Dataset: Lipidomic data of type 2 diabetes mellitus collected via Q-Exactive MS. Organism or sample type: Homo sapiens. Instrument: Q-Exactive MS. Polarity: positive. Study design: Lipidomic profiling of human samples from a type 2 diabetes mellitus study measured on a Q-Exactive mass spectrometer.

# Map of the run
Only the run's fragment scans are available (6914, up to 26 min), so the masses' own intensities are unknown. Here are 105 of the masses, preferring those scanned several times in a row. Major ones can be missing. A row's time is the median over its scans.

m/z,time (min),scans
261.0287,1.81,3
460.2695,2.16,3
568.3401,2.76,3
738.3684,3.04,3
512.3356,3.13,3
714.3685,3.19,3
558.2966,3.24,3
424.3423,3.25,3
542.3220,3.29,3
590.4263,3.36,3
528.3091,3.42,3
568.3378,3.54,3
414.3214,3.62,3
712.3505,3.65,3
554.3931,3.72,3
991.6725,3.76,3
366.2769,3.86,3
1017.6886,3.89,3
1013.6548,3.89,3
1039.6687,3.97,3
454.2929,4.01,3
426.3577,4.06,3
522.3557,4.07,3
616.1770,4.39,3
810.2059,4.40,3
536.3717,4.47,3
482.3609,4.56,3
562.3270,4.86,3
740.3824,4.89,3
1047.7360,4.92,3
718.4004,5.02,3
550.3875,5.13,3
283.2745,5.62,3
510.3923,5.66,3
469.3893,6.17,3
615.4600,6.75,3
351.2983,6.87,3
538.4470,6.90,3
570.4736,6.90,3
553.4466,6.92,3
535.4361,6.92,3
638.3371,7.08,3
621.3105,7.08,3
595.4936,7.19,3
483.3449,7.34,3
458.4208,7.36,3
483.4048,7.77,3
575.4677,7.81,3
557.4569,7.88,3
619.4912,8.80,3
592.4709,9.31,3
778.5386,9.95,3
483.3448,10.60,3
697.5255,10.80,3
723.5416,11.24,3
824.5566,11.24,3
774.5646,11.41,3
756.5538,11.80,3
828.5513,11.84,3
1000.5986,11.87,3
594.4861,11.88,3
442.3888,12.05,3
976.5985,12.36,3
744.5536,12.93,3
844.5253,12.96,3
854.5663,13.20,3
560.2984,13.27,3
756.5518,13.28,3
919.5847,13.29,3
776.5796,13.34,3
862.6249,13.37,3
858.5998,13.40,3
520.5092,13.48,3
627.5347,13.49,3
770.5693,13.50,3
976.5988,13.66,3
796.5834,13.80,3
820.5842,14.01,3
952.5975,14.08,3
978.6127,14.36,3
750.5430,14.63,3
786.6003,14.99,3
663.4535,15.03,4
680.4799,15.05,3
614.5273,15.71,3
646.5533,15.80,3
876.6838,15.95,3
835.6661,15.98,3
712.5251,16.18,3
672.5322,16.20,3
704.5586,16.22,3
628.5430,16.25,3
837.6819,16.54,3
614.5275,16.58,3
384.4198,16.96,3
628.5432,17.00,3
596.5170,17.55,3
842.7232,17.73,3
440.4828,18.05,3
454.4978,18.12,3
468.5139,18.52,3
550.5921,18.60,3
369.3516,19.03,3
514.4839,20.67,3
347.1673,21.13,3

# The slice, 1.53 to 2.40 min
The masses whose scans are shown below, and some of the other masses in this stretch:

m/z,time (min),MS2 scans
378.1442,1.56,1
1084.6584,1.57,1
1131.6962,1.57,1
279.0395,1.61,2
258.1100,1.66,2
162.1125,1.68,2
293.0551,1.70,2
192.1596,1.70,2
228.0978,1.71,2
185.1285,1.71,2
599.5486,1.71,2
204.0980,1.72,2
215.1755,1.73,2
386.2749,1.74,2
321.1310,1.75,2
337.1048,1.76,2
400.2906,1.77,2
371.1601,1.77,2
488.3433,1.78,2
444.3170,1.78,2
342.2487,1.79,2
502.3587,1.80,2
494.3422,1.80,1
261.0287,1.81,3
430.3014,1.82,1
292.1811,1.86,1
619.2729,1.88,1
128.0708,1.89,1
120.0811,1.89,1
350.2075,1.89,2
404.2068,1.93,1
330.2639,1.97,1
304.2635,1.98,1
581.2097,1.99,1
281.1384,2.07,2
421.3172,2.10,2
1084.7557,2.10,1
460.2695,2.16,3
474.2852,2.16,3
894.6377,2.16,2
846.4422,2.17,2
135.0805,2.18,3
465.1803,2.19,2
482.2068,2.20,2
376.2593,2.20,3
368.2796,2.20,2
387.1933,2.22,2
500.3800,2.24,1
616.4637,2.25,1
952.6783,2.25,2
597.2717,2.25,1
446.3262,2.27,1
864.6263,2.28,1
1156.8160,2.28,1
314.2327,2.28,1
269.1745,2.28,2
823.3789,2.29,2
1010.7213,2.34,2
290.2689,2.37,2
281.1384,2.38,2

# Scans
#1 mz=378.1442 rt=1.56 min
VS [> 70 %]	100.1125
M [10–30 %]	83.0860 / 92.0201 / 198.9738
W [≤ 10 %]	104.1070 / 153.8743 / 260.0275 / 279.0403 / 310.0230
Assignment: By mass alone: 104.1070 C5H14NO+, 100.1125 C6H14N+, 83.0860 C6H11+. Formula: undetermined. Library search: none.

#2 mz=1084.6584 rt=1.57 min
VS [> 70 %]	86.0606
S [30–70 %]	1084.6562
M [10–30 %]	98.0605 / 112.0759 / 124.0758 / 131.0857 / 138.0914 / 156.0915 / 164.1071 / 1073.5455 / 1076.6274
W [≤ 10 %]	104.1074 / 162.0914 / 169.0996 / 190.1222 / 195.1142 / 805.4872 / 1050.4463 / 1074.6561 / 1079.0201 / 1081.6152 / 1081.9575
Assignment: By mass alone: 138.0914 C8H12NO+, 131.0857 C10H11+, 124.0758 C7H10NO+, 112.0759 C6H10NO+, 98.0605 C5H8NO+, 86.0606 C4H8NO+. Formula: undetermined. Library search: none.

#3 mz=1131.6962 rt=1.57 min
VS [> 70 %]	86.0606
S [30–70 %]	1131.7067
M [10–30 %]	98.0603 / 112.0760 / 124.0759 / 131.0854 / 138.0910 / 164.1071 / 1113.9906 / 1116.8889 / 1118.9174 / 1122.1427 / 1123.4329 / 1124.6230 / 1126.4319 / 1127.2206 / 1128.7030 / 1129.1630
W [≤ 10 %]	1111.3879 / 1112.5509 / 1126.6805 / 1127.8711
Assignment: By mass alone: 164.1071 C10H14NO+, 124.0759 C7H10NO+, 112.0760 C6H10NO+, 98.0603 C5H8NO+, 86.0606 C4H8NO+. Formula: undetermined. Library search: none.

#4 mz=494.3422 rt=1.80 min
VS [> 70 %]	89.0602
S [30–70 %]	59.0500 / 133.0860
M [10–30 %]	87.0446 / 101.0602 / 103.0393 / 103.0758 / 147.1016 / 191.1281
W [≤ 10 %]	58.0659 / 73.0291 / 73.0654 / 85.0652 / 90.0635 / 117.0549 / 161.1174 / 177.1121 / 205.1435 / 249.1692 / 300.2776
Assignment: By mass alone: 147.1016 C7H15O3+, 133.0860 C6H13O3+, 117.0549 C5H9O3+, 103.0758 C5H11O2+, 103.0393 C4H7O3+, 101.0602 C5H9O2+, 89.0602 C4H9O2+, 87.0446 C4H7O2+, 73.0291 C3H5O2+. Formula: undetermined. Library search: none.

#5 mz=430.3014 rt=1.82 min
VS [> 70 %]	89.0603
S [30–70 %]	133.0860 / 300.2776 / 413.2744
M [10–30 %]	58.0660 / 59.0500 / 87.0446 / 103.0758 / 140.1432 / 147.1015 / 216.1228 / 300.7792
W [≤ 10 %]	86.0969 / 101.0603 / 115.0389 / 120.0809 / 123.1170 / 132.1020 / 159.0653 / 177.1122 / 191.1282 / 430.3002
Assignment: The ion is C19H44NO9+. Class: Organooxygen compounds.
Peak assignments:
  59.0500 C3H7O+
  87.0446 C4H7O2+
  89.0603 C4H9O2+
  101.0603 C5H9O2+
  103.0758 C5H11O2+
  115.0389 C5H7O3+
  123.1170 C9H15+
  133.0860 C6H13O3+
  147.1015 C7H15O3+
  159.0653 C7H11O4+
  177.1122 C8H17O4+
  191.1282 C9H19O4+
  216.1228 C10H18NO4+
  430.3002 C19H44NO9+ precursor

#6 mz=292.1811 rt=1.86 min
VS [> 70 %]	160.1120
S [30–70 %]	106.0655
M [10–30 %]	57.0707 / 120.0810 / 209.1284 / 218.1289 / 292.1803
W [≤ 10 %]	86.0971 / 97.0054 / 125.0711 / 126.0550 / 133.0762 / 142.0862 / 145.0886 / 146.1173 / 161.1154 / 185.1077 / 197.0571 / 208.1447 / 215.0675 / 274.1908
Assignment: By mass alone: 120.0810 C8H10N+, 106.0655 C7H8N+. Formula: undetermined. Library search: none.

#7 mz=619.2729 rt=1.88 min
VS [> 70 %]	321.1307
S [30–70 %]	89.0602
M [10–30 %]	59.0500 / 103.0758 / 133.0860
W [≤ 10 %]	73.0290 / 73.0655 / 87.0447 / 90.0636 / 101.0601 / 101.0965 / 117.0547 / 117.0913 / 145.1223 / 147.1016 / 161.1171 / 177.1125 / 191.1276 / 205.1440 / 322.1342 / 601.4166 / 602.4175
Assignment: By mass alone: 133.0860 C6H13O3+, 103.0758 C5H11O2+, 101.0601 C5H9O2+, 89.0602 C4H9O2+, 87.0447 C4H7O2+. Formula: undetermined. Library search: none.

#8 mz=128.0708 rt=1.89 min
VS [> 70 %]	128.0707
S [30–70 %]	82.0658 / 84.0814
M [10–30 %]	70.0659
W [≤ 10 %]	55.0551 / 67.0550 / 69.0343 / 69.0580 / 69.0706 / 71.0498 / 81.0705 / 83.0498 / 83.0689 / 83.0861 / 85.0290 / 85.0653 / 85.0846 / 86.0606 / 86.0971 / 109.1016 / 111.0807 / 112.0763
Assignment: The ion is C6H10NO2+.
Peak assignments:
  55.0551 C4H7+ loss of C2H3NO2
  67.0550 C5H7+ loss of CH3NO2
  69.0343 C4H5O+ loss of C2H5NO
  69.0706 C5H9+ loss of CHNO2
  70.0659 C4H8N+ loss of C2H2O2
  71.0498 C4H7O+ loss of C2H3NO
  82.0658 C5H8N+ loss of CH2O2
  83.0498 C5H7O+ loss of CH3NO
  84.0814 C5H10N+ loss of CO2
  85.0290 C4H5O2+ loss of C2H5N
  85.0653 C5H9O+ loss of HNCO
  128.0707 C6H10NO2+ precursor

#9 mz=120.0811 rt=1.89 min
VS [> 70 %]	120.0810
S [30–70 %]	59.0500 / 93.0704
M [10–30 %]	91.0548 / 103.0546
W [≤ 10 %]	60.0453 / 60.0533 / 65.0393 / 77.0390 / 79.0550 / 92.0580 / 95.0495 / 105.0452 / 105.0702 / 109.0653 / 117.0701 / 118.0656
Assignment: The ion is C8H10N+. May be an in-source fragment.
Peak assignments:
  79.0550 C6H7+ loss of C2H3N
  91.0548 C7H7+ loss of CH3N
  93.0704 C7H9+ loss of HCN
  103.0546 C8H7+ loss of NH3
  120.0810 C8H10N+ precursor

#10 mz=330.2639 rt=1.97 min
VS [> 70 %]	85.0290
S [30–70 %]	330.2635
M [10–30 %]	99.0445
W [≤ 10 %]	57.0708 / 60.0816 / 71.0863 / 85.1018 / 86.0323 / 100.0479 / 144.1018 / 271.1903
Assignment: Fragments are those of a acylcarnitine. Mass fits CAR 11:0, C18H35NO4, as [M+H]+.
Peak assignments:
  60.0816 C3H10N+
  85.0290 C4H5O2+
  99.0445 C5H7O2+
  330.2635 C18H36NO4+ precursor

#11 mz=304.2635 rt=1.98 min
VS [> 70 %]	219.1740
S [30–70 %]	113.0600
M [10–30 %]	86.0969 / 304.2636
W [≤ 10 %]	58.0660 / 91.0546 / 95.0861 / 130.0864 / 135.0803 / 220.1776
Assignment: By mass alone: 91.0546 C7H7+, 86.0969 C5H12N+. Formula: undetermined. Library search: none.

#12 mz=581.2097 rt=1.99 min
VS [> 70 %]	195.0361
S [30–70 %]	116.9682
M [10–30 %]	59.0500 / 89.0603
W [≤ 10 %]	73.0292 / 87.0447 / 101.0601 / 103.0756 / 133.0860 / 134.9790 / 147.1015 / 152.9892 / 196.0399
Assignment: Formula C32H31F3N2O3S ([M+H]+), rings plus double bonds: 17. No structure assigned.
Peak assignments:
  59.0500 C3H7O+
  103.0756 C5H11O2+
  116.9682 C3FNOS+•

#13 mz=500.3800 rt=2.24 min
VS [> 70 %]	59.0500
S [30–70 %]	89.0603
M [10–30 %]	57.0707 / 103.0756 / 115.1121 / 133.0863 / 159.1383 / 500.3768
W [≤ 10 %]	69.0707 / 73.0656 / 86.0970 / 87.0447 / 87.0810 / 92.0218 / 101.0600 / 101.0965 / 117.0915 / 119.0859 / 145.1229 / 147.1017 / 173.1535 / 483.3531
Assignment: Ion C24H54NO9+, likely [M+NH4]+ of C24H50O9; structure open. Class: Organooxygen compounds.
Peak assignments:
  57.0707 C4H9+
  59.0500 C3H7O+
  87.0447 C4H7O2+
  89.0603 C4H9O2+
  101.0600 C5H9O2+
  101.0965 C6H13O+
  103.0756 C5H11O2+
  115.1121 C7H15O+
  119.0859 C9H11+
  133.0863 C6H13O3+
  145.1229 C8H17O2+
  147.1017 C7H15O3+
  159.1383 C9H19O2+
  173.1535 C10H21O2+
  483.3531 C24H51O9+ loss of NH3
  500.3768 C24H54NO9+ precursor

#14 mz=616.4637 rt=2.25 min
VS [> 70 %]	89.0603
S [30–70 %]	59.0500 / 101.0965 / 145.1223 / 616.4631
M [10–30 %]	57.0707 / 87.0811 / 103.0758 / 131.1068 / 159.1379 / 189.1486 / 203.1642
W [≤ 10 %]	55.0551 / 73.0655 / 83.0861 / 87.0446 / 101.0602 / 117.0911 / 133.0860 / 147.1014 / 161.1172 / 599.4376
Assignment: Ion C30H66NO11+, likely [M+NH4]+ of C30H62O11; structure open. Class: Organooxygen compounds.
Peak assignments:
  55.0551 C4H7+
  57.0707 C4H9+
  59.0500 C3H7O+
  73.0655 C4H9O+
  83.0861 C6H11+
  87.0446 C4H7O2+
  87.0811 C5H11O+
  89.0603 C4H9O2+
  101.0602 C5H9O2+
  101.0965 C6H13O+
  103.0758 C5H11O2+
  117.0911 C6H13O2+
  131.1068 C7H15O2+
  133.0860 C6H13O3+
  145.1223 C8H17O2+
  147.1014 C7H15O3+
  159.1379 C9H19O2+
  161.1172 C8H17O3+
  189.1486 C10H21O3+
  203.1642 C11H23O3+
  599.4376 C30H63O11+ loss of NH3
  616.4631 C30H66NO11+ precursor

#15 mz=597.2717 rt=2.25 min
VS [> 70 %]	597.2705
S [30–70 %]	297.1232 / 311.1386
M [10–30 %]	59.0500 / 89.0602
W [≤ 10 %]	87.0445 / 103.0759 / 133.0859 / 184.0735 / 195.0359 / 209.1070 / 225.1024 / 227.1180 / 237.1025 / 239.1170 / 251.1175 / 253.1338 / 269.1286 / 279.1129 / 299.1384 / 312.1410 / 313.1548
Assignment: Best ion formula, uncertain: C34H37N4O6+.

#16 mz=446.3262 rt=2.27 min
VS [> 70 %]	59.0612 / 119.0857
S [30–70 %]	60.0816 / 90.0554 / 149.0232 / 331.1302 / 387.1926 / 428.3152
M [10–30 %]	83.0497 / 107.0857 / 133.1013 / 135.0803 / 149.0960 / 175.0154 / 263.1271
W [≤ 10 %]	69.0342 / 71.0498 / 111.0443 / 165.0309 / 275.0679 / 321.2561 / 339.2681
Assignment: The ion is C27H44NO4+.

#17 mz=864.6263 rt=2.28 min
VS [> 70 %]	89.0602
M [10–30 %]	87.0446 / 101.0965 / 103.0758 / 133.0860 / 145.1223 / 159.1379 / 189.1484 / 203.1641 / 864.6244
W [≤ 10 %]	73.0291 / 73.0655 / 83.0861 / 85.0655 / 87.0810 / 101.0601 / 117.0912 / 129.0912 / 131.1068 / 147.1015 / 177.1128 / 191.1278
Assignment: By mass alone: 133.0860 C6H13O3+, 131.1068 C7H15O2+, 103.0758 C5H11O2+, 101.0965 C6H13O+, 101.0601 C5H9O2+, 89.0602 C4H9O2+, 87.0810 C5H11O+, 87.0446 C4H7O2+, 83.0861 C6H11+, 73.0655 C4H9O+, 73.0291 C3H5O2+. Formula: undetermined. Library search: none.

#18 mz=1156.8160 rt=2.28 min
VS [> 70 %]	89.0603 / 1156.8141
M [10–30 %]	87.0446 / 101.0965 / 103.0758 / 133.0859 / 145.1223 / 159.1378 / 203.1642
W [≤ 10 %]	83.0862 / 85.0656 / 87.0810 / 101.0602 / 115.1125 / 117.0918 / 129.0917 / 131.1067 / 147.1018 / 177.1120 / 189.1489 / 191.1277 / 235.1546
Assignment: By mass alone: 147.1018 C7H15O3+, 133.0859 C6H13O3+, 131.1067 C7H15O2+, 103.0758 C5H11O2+, 101.0965 C6H13O+, 101.0602 C5H9O2+, 89.0603 C4H9O2+, 87.0810 C5H11O+, 87.0446 C4H7O2+, 83.0862 C6H11+. Formula: undetermined. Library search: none.

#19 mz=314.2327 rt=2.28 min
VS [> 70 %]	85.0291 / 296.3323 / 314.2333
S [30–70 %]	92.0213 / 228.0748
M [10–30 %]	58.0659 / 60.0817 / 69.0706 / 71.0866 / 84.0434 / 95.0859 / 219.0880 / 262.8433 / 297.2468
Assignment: Best ion formula, uncertain: C17H32NO4+.

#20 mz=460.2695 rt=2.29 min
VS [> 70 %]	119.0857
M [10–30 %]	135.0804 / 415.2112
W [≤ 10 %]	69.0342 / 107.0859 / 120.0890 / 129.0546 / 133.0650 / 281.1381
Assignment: Formula candidates: C26H38NO6+ 0.86. Under C26H38NO6+: fragments: 135.0804 C9H11O+, 119.0857 C9H11+, 107.0859 C8H11+, 69.0342 C4H5O+. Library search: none.

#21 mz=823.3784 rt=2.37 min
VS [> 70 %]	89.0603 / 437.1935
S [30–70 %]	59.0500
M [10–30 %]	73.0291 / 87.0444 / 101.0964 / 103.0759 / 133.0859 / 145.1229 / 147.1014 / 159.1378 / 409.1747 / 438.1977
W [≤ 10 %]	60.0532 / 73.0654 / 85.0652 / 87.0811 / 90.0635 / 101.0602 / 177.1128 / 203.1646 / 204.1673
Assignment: By mass alone: 145.1229 C8H17O2+, 133.0859 C6H13O3+, 103.0759 C5H11O2+, 101.0964 C6H13O+, 101.0602 C5H9O2+, 89.0603 C4H9O2+, 87.0811 C5H11O+, 87.0444 C4H7O2+, 73.0654 C4H9O+, 73.0291 C3H5O2+. Formula: undetermined. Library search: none.

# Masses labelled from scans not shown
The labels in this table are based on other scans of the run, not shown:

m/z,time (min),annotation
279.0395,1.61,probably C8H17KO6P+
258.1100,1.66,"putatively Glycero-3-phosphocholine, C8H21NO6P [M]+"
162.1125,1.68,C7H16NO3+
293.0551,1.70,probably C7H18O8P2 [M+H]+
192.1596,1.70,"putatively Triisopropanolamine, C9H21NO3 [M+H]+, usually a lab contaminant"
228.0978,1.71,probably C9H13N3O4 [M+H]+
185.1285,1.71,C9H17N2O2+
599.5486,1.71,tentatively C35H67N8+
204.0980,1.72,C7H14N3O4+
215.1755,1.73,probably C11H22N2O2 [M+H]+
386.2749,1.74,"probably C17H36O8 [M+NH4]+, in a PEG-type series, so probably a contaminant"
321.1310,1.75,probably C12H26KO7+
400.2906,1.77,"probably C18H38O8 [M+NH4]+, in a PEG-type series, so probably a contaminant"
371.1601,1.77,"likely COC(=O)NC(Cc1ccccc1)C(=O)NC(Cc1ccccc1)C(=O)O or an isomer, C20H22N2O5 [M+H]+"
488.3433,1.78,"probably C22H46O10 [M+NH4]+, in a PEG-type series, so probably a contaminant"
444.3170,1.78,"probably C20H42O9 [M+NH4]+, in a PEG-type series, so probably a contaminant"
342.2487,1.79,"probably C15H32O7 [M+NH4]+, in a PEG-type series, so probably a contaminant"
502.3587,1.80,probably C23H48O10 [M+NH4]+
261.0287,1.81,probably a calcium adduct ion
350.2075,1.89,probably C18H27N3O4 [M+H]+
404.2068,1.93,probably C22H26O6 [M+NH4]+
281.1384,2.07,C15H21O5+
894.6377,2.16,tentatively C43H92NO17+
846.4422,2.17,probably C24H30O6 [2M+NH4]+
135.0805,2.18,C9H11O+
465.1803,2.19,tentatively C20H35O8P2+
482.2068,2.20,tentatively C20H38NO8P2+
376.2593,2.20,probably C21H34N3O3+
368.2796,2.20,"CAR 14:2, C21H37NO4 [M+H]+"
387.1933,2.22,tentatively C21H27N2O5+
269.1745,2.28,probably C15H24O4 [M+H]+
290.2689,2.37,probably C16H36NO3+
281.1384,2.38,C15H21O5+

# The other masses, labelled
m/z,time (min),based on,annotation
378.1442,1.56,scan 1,unlabelled
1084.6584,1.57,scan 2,unlabelled
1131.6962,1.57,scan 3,unlabelled
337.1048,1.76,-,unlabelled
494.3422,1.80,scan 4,unlabelled
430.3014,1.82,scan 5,"C19H44NO9+, in a PEG-type series, so probably a contaminant"
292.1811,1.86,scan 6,unlabelled
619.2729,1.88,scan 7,unlabelled
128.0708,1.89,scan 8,C6H10NO2+
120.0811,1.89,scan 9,C8H10N+
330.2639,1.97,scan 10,"CAR 11:0, C18H35NO4 [M+H]+"
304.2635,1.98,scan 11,unlabelled
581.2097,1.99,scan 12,probably C32H31F3N2O3S [M+H]+
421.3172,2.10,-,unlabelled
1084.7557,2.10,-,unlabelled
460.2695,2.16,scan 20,unlabelled
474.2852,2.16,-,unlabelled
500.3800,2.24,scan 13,probably C24H50O9 [M+NH4]+
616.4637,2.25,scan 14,probably C30H62O11 [M+NH4]+
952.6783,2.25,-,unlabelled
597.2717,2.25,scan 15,tentatively C34H37N4O6+
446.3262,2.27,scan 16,probably C27H44NO4+
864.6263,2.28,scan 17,unlabelled
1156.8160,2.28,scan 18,unlabelled
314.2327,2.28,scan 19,tentatively C17H32NO4+
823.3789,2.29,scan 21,unlabelled
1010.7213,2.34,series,"likely a PEG-type polymer or detergent, one of a series with steps of C2H4O"